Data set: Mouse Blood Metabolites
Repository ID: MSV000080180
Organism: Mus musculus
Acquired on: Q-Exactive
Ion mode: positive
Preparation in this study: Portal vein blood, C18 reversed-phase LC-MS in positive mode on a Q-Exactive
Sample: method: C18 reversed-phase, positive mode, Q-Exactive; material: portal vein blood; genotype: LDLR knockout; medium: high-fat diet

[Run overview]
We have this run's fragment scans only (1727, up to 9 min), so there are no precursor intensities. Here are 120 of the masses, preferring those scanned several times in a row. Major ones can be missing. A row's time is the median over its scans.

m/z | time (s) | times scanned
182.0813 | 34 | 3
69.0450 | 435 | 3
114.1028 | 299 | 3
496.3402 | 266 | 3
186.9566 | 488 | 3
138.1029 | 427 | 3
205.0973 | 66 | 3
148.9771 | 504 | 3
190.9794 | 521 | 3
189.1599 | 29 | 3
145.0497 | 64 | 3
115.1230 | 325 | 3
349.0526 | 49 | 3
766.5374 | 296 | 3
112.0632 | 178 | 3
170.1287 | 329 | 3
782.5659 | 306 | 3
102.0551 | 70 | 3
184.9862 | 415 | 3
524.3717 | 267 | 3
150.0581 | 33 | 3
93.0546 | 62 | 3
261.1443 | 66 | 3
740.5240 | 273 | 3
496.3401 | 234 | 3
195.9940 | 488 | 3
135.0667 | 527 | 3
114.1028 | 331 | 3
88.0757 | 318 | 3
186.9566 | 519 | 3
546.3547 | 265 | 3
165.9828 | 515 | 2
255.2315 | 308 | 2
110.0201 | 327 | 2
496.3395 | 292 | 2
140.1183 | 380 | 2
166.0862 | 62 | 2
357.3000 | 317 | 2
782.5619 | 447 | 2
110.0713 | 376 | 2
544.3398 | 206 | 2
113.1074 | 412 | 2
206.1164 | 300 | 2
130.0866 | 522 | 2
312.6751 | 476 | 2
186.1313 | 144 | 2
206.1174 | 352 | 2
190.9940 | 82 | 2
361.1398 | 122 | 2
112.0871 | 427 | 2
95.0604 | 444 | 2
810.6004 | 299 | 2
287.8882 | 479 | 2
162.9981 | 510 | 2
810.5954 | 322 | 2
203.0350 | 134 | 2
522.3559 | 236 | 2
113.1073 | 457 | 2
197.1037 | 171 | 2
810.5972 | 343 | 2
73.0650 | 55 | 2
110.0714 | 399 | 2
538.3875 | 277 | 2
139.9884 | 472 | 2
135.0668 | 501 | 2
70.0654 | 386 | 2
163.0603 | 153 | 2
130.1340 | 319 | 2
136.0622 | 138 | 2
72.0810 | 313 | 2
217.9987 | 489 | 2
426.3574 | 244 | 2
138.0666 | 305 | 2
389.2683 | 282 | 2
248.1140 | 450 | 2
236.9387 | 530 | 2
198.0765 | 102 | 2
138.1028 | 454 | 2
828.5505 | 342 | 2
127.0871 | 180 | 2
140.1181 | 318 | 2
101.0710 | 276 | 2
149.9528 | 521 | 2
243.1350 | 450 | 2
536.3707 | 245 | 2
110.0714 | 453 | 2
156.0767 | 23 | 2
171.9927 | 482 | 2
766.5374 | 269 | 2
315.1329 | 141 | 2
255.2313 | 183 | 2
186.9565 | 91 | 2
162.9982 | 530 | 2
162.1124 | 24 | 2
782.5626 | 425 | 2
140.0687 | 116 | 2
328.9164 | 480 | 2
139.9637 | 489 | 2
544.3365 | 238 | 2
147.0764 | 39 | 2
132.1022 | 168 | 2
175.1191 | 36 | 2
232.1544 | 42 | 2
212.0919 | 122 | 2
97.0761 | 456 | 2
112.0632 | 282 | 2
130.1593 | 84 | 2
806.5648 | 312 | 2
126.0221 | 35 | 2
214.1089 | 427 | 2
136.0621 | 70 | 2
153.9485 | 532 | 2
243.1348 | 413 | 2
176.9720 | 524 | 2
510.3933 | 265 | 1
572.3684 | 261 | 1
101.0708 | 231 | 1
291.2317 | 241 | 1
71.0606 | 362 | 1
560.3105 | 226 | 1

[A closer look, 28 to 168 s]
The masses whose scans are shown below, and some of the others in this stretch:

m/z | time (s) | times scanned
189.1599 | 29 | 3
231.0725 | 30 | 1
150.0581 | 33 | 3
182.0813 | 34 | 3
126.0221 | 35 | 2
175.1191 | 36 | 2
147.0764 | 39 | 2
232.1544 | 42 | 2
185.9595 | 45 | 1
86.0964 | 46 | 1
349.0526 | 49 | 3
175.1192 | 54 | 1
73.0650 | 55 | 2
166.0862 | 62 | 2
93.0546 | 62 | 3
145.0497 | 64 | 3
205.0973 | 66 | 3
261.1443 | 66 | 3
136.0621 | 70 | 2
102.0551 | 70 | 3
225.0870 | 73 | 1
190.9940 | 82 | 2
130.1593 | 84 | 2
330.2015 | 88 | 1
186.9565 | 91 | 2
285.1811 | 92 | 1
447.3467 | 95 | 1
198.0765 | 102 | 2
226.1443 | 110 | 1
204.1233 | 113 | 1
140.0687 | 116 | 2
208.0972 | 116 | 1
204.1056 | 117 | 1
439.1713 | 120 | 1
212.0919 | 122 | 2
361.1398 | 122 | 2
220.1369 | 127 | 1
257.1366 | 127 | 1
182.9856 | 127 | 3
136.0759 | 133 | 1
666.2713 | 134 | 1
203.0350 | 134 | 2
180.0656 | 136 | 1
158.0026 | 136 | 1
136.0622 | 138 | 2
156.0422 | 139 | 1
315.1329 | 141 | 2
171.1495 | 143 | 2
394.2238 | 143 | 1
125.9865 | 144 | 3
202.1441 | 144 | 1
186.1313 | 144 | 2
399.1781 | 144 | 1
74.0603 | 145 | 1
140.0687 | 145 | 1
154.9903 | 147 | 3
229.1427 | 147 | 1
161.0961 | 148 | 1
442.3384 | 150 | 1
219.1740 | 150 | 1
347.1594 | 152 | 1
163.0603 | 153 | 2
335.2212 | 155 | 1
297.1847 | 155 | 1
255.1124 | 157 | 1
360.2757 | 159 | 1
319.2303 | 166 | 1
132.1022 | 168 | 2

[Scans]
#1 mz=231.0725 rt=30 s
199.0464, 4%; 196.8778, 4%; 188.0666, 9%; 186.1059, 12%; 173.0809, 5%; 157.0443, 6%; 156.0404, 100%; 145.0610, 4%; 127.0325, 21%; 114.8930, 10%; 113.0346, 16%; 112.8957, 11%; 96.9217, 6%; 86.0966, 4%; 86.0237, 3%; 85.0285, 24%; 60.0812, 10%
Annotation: Tentative composition C10H12N2NaO3+. This ion alone may not settle the call. Much of the strong signal is not assigned to this ion.

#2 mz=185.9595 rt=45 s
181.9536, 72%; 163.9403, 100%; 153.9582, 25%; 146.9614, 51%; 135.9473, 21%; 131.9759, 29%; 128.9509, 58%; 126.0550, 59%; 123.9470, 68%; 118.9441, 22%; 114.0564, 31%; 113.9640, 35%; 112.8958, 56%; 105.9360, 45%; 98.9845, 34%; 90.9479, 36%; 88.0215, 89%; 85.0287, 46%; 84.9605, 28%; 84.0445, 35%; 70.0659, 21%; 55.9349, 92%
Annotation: Likely inorganic or metal-containing ion. Confidence 0.80.

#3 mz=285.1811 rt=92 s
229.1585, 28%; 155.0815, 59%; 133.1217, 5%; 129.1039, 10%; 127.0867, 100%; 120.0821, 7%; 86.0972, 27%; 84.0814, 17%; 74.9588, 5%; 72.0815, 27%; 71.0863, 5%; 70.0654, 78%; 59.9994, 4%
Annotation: Ion C14H25N2O4+, likely [M+H]+ of C14H24N2O4; structure open. Confidence 0.77.
Assigned peaks: m/z 70.0654 C4H8N+ | m/z 71.0863 C5H11+ | m/z 72.0815 C4H10N+ | m/z 84.0814 C5H10N+ | m/z 86.0972 C5H12N+ | m/z 127.0867 C6H11N2O+ | m/z 133.1217 C7H17O2+ | m/z 155.0815 C7H11N2O2+

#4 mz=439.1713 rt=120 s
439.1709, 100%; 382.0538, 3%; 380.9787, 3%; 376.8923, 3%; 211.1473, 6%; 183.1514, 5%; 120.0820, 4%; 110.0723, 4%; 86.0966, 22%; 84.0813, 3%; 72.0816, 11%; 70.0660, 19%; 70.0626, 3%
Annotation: By mass alone: 86.0966 C5H12N+, 84.0813 C5H10N+, 72.0816 C4H10N+, 70.0660 C4H8N+. Commonly read as 86.0966 (leucine or isoleucine immonium), 84.0813 (lysine or pipecolate immonium), 70.0660 (proline immonium), though other structures fit. Tentative formulas, best first: C20H27N2O9+ 0.26. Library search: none.

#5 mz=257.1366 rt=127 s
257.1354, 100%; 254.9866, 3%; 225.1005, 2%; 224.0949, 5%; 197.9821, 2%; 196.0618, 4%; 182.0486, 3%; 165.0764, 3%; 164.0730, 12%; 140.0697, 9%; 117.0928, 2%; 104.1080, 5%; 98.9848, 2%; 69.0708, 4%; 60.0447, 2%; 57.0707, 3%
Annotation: By mass alone: 104.1080 C5H14NO+, 69.0708 C5H9+, 60.0447 C2H6NO+, 57.0707 C4H9+. Commonly read as 104.1080 (choline), though other structures fit. No formula scored well. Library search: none.

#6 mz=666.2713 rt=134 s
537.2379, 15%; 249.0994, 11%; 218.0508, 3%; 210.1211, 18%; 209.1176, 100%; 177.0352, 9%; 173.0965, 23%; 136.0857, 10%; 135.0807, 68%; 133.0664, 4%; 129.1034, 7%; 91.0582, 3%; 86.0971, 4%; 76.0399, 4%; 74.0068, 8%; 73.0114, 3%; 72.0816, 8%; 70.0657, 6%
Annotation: By mass alone: 129.1034 C6H13N2O+, 72.0816 C4H10N+, 70.0657 C4H8N+. No formula scored well. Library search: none.

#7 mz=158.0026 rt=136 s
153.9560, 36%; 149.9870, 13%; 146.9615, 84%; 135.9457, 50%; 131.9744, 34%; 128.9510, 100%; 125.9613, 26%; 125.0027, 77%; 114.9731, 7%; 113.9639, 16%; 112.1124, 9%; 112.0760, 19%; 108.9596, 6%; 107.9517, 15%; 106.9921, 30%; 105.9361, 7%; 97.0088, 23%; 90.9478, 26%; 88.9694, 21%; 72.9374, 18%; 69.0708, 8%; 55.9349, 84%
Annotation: Likely inorganic or metal-containing ion. Confidence 0.80.

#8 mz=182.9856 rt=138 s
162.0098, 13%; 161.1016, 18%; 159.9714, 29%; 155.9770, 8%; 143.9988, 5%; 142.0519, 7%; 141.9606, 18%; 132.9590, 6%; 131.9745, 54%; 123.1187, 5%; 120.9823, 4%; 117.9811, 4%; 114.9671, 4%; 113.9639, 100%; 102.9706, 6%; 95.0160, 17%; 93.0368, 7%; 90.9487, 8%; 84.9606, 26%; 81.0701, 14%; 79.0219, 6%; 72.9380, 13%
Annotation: Likely inorganic or metal-containing ion. Confidence 0.80.

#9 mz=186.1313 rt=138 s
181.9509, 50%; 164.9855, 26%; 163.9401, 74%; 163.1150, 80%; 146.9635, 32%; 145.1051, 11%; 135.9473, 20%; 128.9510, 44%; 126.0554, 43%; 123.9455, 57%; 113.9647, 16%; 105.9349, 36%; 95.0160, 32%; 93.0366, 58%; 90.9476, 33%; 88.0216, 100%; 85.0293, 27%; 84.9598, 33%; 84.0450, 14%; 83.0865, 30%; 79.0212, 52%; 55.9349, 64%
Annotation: Tentative composition C10H20NS+. Much of the strong signal is not assigned to this ion.

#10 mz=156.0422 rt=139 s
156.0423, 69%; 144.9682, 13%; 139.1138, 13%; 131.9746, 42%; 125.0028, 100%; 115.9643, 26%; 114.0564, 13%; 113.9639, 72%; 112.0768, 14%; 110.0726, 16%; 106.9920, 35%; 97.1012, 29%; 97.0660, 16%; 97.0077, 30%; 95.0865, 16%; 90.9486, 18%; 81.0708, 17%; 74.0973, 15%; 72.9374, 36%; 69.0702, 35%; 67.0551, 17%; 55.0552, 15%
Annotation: Tentative composition C5H11KNO2+. This spectrum alone may not be enough to confirm it. Much of the strong signal is not assigned to this ion.

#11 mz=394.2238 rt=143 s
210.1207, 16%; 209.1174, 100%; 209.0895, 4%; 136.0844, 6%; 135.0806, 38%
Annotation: Formula C21H28O6, ion [M+NH4]+. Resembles Bisphenol A bis(2,3-dihydroxypropyl) ether (CC(C)(c1ccc(OCC(O)CO)cc1)c1ccc(OCC(O)CO)cc1) but not peak for peak; possibly an isomer.
Assigned peaks: m/z 135.0806 C9H11O+ | m/z 209.1174 C12H17O3+

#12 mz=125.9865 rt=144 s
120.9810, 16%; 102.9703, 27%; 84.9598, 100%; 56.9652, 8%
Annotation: Likely calcium adduct ion: CaC3H4NO2+. Confidence 0.65.

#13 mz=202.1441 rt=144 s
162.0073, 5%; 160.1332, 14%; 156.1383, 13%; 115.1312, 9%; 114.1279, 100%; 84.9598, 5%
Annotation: [M+H]+ of C10H19NO3, probably N-Acetylaminooctanoic acid, CCCCCCC(NC(C)=O)C(=O)O. Confidence 0.73.
Assigned peaks: m/z 114.1279 C7H16N+ (loss of C3H4O3) | m/z 156.1383 C9H18NO+ (loss of CH2O2) | m/z 160.1332 C8H18NO2+ (loss of C2H2O)
Structure candidates for C10H19NO3 [M+H]+, most likely first: 0.73 N-Acetylaminooctanoic acid, CCCCCCC(NC(C)=O)C(=O)O | 0.27 not listed

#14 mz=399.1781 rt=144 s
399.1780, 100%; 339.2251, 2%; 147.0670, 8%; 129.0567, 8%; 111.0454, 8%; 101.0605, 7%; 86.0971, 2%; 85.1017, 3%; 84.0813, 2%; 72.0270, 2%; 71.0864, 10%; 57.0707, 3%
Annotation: Comes out with scan 11, and together they fit one molecule, C21H28O6, as [M+NH4]+ there and [M+Na]+ here. From this scan alone: By mass alone: 101.0605 C5H9O2+, 86.0971 C5H12N+, 85.1017 C6H13+, 84.0813 C5H10N+, 71.0864 C5H11+, 57.0707 C4H9+. Commonly read as 86.0971 (leucine or isoleucine immonium), 84.0813 (lysine or pipecolate immonium), though other structures fit. No formula scored well. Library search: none.

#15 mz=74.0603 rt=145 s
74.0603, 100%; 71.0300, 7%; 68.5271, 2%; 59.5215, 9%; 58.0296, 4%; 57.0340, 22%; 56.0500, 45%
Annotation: Ion C3H8NO+, likely [M+H]+ of C3H7NO; structure open. Confidence 0.93.
Assigned peaks: m/z 56.0500 C3H6N+ (loss of H2O) | m/z 57.0340 C3H5O+ (loss of NH3) | m/z 58.0296 C2H4NO+ (loss of CH4) | m/z 74.0603 C3H8NO+ (precursor)
Structure candidates for C3H7NO [M+H]+, most likely first: 0.42 Aminoacetone, CC(=O)CN | 0.06 Acetone oxime, CC(C)=NO | 0.03 N-Methylacetamide, CNC(C)=O | 0.03 3-Aminopropanal, NCCC=O | 0.46 not listed

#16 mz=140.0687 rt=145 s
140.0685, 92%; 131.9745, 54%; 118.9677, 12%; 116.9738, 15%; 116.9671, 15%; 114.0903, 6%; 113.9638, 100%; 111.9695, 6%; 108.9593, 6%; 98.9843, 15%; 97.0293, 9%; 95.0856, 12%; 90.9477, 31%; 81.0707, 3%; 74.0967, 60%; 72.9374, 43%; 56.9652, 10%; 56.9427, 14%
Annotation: Tentative composition C5H11NNaO2+. This spectrum alone may not be enough to confirm it. Much of the strong signal is not assigned to this ion.

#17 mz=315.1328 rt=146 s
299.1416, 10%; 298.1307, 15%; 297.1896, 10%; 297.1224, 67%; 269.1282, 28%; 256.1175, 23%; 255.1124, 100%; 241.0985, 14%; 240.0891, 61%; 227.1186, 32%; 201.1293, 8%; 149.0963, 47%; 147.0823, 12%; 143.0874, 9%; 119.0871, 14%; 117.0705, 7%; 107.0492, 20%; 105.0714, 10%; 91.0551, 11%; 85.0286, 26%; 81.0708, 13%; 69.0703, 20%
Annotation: Tentatively C=CC1=C(C)C(=O)NC1=Cc1[nH]c(C=O)c(CCC(=O)O)c1C or a related isomer (C17H18N2O4, [M+H]+). Confidence 0.51.
Assigned peaks: m/z 69.0703 C5H9+ | m/z 81.0708 C6H9+ | m/z 85.0286 C4H5O2+ | m/z 91.0551 C7H7+ | m/z 107.0492 C7H7O+ | m/z 117.0705 C9H9+ | m/z 149.0963 C10H13O+ | m/z 227.1186 C14H15N2O+ (loss of C3H4O3) | m/z 240.0891 C14H12N2O2+• | m/z 241.0985 C14H13N2O2+ (loss of C3H6O2) | m/z 255.1124 C15H15N2O2+ (loss of C2H4O2) | m/z 269.1282 C16H17N2O2+ (loss of CH2O2) | m/z 297.1224 C17H17N2O3+ (loss of H2O) | m/z 298.1307 C17H18N2O3+•

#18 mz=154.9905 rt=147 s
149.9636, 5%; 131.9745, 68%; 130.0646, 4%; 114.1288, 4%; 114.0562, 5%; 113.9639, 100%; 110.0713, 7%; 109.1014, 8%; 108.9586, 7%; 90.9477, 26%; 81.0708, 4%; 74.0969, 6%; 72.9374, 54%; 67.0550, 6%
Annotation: Likely inorganic or metal-containing ion. Confidence 0.80.

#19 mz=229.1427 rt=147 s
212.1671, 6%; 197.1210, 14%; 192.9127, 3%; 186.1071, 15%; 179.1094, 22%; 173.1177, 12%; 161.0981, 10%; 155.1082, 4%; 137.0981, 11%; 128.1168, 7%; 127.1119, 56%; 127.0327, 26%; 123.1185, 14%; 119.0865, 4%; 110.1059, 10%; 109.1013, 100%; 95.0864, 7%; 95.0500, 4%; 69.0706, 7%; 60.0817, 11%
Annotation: Tentative composition C12H21O4+. A better scan would help confirm this. Confidence 0.78.
Assigned peaks: m/z 69.0706 C5H9+ | m/z 95.0864 C7H11+ | m/z 109.1013 C8H13+ | m/z 127.1119 C8H15O+ | m/z 173.1177 C9H17O3+ (loss of C3H4O)

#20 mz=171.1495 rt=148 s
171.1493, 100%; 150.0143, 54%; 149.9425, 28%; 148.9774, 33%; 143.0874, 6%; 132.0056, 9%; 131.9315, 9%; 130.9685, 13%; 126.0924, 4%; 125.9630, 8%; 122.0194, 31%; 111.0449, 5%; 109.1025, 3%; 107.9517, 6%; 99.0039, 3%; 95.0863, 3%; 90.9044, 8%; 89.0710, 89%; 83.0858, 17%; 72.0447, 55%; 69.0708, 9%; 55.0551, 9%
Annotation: [M+H]+ of C9H18N2O; best candidate, uncertain: 3-Cyclohexyl-1,1-dimethylurea, CN(C)C(=O)NC1CCCCC1.

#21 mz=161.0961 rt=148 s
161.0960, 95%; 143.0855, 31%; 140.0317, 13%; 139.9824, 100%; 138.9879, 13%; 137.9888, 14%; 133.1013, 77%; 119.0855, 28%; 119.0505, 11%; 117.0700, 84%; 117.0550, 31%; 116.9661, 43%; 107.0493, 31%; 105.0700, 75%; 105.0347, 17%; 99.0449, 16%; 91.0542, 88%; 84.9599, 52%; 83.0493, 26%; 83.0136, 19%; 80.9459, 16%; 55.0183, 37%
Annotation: The ion is C11H13O+. Confidence 1.00.
Assigned peaks: m/z 55.0183 C3H3O+ | m/z 83.0493 C5H7O+ (loss of C6H6) | m/z 91.0542 C7H7+ (loss of C4H6O) | m/z 105.0347 C7H5O+ (loss of C4H8) | m/z 105.0700 C8H9+ (loss of C3H4O) | m/z 107.0493 C7H7O+ (loss of C4H6) | m/z 117.0700 C9H9+ (loss of C2H4O) | m/z 119.0855 C9H11+ (loss of C2H2O) | m/z 133.1013 C10H13+ (loss of CO) | m/z 143.0855 C11H11+ (loss of H2O) | m/z 161.0960 C11H13O+ (precursor)
Structure candidates, most likely first: 0.12 3-Phenylpent-4-enal, C=CC(CC=O)c1ccccc1 as [M+H]+ | 0.03 4-hydroxy-3-methyl-4-phenylbutan-2-one, CC(=O)C(C)C(O)c1ccccc1 as [M+H-H2O]+ | 0.85 not listed

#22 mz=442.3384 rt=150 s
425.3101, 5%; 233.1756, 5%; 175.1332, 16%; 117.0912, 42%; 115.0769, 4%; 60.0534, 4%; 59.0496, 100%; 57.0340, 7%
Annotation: [M+NH4]+ of C21H44O8, probably PPG (7), CC(O)COC(C)COC(C)COC(C)COC(C)COC(C)COC(C)CO. Confidence 0.86.
Assigned peaks: m/z 57.0340 C3H5O+ | m/z 59.0496 C3H7O+ | m/z 117.0912 C6H13O2+ | m/z 175.1332 C9H19O3+ | m/z 233.1756 C12H25O4+ | m/z 425.3101 C21H45O8+ (loss of NH3)
Structure candidates for C21H44O8 [M+NH4]+, most likely first: 0.86 PPG (7), CC(O)COC(C)COC(C)COC(C)COC(C)COC(C)COC(C)CO | 0.03 CC(O)COCC(C)OCC(C)OCC(C)OCC(C)OCC(C)OCC(C)O | 0.11 not listed

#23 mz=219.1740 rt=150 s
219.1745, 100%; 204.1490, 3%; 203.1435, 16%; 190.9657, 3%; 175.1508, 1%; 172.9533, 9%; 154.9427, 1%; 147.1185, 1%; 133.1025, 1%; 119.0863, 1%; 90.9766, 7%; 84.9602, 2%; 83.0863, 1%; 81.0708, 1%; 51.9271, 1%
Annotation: Tentative composition C15H23O+. A better scan would help confirm this.

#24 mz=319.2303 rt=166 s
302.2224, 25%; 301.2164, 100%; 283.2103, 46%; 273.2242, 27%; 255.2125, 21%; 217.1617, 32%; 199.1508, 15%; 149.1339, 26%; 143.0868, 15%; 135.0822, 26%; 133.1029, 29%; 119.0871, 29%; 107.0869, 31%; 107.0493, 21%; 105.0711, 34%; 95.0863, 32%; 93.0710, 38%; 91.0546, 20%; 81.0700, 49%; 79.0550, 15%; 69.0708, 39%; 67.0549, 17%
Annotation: Mass differences fit 2 H2O to 283.2103, CH2O2 to 273.2242. By mass alone: 95.0863 C7H11+, 93.0710 C7H9+, 91.0546 C7H7+, 81.0700 C6H9+, 79.0550 C6H7+, 69.0708 C5H9+, 67.0549 C5H7+. Commonly read as 91.0546 (benzyl or tropylium), though other structures fit. No formula scored well. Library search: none.

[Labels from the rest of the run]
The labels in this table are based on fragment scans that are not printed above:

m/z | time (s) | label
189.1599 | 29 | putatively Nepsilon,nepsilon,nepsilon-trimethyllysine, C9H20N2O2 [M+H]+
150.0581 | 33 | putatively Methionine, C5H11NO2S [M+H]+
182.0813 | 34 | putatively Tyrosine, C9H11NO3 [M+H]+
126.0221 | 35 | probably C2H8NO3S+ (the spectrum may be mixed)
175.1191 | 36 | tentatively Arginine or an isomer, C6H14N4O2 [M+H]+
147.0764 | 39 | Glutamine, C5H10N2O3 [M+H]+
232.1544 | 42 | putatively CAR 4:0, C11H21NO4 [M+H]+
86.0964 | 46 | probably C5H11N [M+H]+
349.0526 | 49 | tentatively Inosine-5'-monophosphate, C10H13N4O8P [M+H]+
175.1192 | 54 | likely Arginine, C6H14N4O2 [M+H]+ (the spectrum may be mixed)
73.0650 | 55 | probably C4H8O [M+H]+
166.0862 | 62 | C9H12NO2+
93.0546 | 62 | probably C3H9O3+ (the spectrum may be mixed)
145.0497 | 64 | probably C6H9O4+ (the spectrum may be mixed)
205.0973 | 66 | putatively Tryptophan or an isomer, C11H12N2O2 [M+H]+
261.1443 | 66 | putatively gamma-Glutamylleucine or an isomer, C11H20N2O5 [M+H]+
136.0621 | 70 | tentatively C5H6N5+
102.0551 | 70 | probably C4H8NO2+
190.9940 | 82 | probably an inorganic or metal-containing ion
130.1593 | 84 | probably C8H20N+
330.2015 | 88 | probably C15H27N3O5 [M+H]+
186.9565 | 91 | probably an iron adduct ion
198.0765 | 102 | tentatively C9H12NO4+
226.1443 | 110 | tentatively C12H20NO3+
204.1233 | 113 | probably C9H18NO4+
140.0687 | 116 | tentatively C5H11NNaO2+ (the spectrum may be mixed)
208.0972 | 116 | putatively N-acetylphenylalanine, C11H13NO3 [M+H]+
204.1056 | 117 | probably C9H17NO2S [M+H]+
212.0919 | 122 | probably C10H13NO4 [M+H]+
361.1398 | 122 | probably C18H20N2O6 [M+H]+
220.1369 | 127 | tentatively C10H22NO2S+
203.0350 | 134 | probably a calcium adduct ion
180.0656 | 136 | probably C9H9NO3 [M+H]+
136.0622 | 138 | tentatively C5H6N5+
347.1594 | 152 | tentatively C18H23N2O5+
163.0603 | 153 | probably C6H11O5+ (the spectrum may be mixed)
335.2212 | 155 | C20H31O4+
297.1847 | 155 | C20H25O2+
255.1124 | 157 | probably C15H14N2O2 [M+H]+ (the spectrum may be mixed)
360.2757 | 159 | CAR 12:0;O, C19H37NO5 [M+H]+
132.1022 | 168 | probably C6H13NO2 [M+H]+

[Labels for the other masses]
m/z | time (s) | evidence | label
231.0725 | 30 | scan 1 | tentatively C10H12N2NaO3+ (the spectrum may be mixed)
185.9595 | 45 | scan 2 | probably an inorganic or metal-containing ion
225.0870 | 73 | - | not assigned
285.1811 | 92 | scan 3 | probably C14H24N2O4 [M+H]+
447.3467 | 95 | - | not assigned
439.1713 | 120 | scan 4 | not assigned
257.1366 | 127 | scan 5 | not assigned
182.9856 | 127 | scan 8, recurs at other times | probably an inorganic or metal-containing ion (perhaps background, or a peak's tail)
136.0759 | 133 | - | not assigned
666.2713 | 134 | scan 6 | not assigned
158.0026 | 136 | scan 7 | probably an inorganic or metal-containing ion
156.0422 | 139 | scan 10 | tentatively C5H11KNO2+ (the spectrum may be mixed)
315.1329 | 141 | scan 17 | tentatively C=CC1=C(C)C(=O)NC1=Cc1[nH]c(C=O)c(CCC(=O)O)c1C or an isomer, C17H18N2O4 [M+H]+
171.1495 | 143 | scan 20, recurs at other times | tentatively 3-Cyclohexyl-1,1-dimethylurea, C9H18N2O [M+H]+ (perhaps background, or a peak's tail)
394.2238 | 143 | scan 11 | tentatively Bisphenol A bis(2,3-dihydroxypropyl) ether or an isomer, C21H28O6 [M+NH4]+, usually a lab contaminant
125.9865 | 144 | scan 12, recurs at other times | probably a calcium adduct ion (perhaps background, or a peak's tail)
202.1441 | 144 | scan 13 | likely N-Acetylaminooctanoic acid, C10H19NO3 [M+H]+
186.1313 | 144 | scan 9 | tentatively C10H20NS+ (the spectrum may be mixed)
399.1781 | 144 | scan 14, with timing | probably [M+Na]+ of the molecule that gives 394.2238 (tentatively Bisphenol A bis(2,3-dihydroxypropyl) ether or an isomer), usually a lab contaminant
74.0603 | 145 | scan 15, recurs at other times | probably C3H7NO [M+H]+ (perhaps background, or a peak's tail)
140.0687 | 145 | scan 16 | tentatively C5H11NNaO2+ (the spectrum may be mixed)
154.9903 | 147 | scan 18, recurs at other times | probably an inorganic or metal-containing ion (perhaps background, or a peak's tail)
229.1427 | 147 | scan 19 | tentatively C12H21O4+
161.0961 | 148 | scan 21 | C11H13O+
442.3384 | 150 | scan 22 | likely PPG (7), C21H44O8 [M+NH4]+, usually a lab contaminant
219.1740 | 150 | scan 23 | tentatively C15H23O+
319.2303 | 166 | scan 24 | not assigned

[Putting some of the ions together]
- At 143 s, 2 masses probably come from one molecule, tentatively Bisphenol A bis(2,3-dihydroxypropyl) ether or an isomer (C21H28O6), usually a lab contaminant: 394.2238 [M+NH4]+ and 399.1781 [M+Na]+.